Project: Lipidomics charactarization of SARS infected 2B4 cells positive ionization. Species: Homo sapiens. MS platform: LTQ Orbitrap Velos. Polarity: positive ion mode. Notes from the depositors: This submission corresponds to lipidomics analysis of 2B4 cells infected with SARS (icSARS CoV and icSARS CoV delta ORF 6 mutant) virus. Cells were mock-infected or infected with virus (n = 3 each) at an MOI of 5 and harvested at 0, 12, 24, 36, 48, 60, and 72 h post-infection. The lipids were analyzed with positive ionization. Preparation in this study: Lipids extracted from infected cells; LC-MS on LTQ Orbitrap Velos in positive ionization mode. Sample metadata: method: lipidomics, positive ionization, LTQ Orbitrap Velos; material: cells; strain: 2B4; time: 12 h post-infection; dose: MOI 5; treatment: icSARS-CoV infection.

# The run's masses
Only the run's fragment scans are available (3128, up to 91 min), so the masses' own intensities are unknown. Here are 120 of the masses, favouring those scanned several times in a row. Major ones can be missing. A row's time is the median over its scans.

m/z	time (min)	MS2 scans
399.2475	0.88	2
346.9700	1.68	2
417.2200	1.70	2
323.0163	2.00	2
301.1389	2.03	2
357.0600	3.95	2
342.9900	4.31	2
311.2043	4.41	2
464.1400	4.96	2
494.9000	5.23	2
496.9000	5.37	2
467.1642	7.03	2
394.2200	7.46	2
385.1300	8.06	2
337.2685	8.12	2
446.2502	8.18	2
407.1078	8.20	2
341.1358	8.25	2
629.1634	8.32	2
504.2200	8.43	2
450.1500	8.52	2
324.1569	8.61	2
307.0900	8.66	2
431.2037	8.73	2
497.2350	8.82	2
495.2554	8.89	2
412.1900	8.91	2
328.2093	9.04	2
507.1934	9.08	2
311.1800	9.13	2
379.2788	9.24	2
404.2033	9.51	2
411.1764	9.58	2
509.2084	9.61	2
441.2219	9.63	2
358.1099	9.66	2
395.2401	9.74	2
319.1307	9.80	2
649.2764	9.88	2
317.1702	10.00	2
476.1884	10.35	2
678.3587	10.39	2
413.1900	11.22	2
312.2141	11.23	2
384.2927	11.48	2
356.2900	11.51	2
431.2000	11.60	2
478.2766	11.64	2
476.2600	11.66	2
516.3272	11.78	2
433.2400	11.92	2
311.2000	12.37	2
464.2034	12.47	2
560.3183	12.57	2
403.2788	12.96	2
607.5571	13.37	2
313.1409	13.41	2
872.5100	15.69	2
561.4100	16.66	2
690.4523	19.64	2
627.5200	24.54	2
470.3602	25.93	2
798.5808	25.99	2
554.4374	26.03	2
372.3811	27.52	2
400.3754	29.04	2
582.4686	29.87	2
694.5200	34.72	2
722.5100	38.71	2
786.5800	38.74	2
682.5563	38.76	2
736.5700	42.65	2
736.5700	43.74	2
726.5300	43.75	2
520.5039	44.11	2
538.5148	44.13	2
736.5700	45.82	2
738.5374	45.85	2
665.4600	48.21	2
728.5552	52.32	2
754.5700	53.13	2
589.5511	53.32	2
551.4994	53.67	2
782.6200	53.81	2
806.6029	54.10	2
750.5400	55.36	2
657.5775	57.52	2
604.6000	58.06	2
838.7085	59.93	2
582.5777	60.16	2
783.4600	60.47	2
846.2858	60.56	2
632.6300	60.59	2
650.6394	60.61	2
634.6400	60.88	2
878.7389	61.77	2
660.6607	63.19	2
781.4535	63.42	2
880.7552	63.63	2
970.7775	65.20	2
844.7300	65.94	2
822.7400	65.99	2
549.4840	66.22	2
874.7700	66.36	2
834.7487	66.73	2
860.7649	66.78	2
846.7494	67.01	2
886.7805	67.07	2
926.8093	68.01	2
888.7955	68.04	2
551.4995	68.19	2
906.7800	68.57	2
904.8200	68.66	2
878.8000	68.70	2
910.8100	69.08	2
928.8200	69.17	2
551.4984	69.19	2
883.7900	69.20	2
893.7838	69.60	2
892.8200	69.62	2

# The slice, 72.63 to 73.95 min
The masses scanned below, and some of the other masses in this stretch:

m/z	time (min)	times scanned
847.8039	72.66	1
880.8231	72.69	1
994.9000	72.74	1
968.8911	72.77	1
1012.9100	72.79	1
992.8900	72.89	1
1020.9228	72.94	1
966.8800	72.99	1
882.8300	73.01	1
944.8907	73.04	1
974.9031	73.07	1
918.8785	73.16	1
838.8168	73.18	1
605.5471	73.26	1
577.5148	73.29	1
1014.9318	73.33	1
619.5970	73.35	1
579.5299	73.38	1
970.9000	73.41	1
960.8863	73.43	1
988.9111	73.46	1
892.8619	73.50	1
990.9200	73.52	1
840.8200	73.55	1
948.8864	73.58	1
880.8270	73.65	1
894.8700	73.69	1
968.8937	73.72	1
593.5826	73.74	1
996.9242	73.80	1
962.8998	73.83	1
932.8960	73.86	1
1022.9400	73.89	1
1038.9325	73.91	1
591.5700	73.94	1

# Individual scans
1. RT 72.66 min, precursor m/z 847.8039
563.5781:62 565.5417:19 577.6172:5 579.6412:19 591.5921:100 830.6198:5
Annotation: Best ion formula, uncertain: C55H107O5+. A better scan would help confirm this.

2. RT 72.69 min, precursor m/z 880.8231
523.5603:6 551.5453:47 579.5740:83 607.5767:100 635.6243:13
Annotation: Best ion formula, uncertain: C55H110NO6+. A better scan would help confirm this.

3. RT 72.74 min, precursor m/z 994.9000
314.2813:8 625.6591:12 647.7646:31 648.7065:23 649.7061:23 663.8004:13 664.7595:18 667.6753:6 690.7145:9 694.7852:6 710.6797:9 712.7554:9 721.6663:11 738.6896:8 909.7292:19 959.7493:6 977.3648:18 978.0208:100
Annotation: Best ion formula, uncertain: C65H118NO5+. The selected precursor is its M+2 isotope peak.

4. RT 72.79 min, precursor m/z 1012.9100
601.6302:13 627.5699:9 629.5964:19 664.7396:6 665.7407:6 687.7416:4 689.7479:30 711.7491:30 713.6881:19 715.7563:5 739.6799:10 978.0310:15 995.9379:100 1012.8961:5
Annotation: Best ion formula, uncertain: C65H120NO6+. The selected precursor is its M+2 isotope peak.

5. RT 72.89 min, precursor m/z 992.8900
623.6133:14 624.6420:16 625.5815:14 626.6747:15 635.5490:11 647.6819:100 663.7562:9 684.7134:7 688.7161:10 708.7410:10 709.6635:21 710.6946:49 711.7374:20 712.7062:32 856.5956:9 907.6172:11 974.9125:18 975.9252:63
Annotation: Best ion formula, uncertain: C65H118NO5+. A better scan would help confirm this.

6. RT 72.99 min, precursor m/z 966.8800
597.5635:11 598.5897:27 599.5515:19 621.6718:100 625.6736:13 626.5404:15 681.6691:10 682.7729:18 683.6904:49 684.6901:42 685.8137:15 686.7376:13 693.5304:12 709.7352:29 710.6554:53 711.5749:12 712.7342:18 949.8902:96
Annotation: Best ion formula, uncertain: C61H117NNaO5+. This ion alone may not settle the call.

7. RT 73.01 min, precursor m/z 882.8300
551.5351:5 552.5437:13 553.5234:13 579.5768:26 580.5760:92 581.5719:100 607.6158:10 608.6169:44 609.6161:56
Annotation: Best ion formula, uncertain: C55H110NO6+. The selected precursor is its M+2 isotope peak.

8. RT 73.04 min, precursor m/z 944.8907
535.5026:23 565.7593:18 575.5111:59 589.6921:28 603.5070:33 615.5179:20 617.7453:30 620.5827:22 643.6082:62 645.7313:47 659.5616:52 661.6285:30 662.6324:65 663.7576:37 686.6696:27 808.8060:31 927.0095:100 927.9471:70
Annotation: Best ion formula, uncertain: C61H118NO5+. A better scan would help confirm this.

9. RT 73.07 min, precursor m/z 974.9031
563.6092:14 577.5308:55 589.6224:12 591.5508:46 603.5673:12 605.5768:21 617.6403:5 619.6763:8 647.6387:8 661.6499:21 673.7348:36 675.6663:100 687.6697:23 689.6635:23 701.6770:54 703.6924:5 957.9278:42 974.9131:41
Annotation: Best ion formula, uncertain: C62H120NO6+. A better scan would help confirm this.

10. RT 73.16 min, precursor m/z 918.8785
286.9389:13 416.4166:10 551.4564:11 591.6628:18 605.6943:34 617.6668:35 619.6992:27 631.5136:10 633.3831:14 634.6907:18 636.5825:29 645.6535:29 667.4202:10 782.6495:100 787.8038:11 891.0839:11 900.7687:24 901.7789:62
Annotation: Best ion formula, uncertain: C59H116NO5+. A better scan would help confirm this.

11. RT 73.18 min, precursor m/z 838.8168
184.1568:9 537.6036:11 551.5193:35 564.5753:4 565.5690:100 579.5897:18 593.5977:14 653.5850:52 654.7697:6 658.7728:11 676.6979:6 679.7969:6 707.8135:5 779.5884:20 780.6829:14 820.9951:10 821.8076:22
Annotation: Best ion formula, uncertain: C53H108NO5+. A better scan would help confirm this.

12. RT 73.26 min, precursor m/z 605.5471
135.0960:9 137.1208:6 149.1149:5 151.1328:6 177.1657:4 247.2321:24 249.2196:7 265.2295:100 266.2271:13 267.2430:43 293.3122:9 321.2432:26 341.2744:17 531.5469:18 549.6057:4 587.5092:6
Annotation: Best ion formula, uncertain: C39H73O4+. A better scan would help confirm this.

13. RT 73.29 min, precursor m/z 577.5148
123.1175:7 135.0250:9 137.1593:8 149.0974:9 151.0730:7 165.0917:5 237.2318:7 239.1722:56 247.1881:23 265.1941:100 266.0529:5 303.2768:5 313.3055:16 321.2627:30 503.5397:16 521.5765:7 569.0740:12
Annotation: The ion is C37H69O4+. A better scan would help confirm this.

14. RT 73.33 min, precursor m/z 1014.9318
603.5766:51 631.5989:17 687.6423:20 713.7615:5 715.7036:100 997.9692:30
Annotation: Best ion formula, uncertain: C65H124NO6+. A better scan would help confirm this.

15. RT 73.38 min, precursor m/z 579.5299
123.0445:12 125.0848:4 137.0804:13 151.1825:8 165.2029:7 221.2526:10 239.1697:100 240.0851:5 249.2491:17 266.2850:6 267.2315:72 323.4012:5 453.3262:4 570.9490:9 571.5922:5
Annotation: The ion is C37H71O4+. A better scan would help confirm this.

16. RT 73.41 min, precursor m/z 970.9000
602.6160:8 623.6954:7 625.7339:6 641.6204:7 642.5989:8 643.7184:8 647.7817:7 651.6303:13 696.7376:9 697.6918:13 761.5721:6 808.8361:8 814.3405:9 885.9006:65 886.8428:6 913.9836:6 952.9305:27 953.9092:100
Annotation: Best ion formula, uncertain: C63H118NO5+. The selected precursor is its M+2 isotope peak.

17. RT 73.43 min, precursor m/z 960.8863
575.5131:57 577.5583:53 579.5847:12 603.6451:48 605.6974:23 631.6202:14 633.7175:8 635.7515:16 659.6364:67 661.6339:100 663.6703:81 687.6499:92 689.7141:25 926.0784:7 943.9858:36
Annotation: Best ion formula, uncertain: C61H118NO6+.

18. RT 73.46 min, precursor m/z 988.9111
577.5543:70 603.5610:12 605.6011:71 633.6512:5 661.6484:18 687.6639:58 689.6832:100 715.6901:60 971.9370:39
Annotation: Best ion formula, uncertain: C63H120NO6+. The selected precursor is its M+2 isotope peak.

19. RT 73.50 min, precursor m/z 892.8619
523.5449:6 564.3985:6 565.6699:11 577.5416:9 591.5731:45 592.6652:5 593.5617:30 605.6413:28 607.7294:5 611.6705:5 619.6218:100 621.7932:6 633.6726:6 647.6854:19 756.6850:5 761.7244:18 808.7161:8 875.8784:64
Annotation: Best ion formula, uncertain: C57H114NO5+.

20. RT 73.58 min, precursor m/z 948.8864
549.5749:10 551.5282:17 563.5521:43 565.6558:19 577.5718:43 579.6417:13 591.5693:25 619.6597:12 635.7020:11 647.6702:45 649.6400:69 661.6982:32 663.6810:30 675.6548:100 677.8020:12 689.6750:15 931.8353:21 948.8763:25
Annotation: Best ion formula, uncertain: C60H118NO6+.

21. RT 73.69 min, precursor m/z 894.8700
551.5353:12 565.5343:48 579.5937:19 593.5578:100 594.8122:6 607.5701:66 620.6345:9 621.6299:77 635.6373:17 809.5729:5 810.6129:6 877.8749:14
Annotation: Best ion formula, uncertain: C57H114NO5+. The selected precursor is its M+2 isotope peak.

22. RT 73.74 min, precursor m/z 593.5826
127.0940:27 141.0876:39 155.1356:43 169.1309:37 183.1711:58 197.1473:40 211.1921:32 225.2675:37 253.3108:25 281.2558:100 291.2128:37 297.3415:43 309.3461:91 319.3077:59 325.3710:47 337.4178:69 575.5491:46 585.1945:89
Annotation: Best ion formula, uncertain: C39H77O3+. A better scan would help confirm this. Some main peaks are unassigned, so the spectrum may be mixed.

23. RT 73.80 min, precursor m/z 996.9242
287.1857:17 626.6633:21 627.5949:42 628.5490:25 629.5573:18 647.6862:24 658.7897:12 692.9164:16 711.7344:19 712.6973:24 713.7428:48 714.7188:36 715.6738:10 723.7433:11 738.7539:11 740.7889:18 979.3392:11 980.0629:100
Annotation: Best ion formula, uncertain: C65H122NO5+. A better scan would help confirm this.

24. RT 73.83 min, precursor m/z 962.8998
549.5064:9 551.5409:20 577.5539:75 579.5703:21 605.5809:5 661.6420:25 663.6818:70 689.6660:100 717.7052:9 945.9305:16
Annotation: Best ion formula, uncertain: C61H120NO6+. A better scan would help confirm this.
Fragment ions:
605.5809 C40H77O3+
717.7052 C48H93O3+

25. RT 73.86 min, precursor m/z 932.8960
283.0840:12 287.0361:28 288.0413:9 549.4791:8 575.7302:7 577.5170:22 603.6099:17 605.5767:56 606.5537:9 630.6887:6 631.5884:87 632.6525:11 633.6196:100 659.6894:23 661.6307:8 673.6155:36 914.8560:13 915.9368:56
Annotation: Best ion formula, uncertain: C60H118NO5+. A better scan would help confirm this.

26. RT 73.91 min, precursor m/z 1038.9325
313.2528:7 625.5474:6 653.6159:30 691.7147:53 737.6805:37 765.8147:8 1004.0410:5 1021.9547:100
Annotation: The ion is C67H124NO6+. A better scan would help confirm this.

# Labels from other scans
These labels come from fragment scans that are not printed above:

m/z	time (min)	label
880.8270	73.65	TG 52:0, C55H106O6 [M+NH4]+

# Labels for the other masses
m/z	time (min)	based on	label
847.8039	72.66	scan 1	tentatively C55H107O5+
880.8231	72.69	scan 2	tentatively C55H110NO6+
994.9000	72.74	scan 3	perhaps an isotope peak of C65H118NO5+
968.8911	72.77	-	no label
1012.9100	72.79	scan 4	perhaps an isotope peak of C65H120NO6+
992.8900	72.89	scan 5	tentatively C65H118NO5+
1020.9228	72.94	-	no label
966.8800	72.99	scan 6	tentatively C61H117NNaO5+
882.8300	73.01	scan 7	perhaps an isotope peak of C55H110NO6+
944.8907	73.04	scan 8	tentatively C61H118NO5+
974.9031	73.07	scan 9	tentatively C62H120NO6+
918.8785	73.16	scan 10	tentatively C59H116NO5+
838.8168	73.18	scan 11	tentatively C53H108NO5+
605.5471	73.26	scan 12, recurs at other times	tentatively C39H73O4+ (perhaps background, or a peak's tail)
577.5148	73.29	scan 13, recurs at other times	probably C37H69O4+ (perhaps background, or a peak's tail)
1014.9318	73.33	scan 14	tentatively C65H124NO6+
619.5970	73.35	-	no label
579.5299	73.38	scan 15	probably C37H71O4+
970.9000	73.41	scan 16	perhaps an isotope peak of C63H118NO5+
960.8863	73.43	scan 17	tentatively C61H118NO6+
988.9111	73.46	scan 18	perhaps an isotope peak of C63H120NO6+
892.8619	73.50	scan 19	tentatively C57H114NO5+
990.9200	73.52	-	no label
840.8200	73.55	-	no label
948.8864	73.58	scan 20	tentatively C60H118NO6+
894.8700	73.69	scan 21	perhaps an isotope peak of C57H114NO5+
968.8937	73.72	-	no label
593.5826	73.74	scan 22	tentatively C39H77O3+ (the spectrum may be mixed)
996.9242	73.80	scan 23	tentatively C65H122NO5+
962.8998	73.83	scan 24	tentatively C61H120NO6+
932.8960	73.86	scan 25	tentatively C60H118NO5+
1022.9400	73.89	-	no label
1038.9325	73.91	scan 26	probably C67H124NO6+
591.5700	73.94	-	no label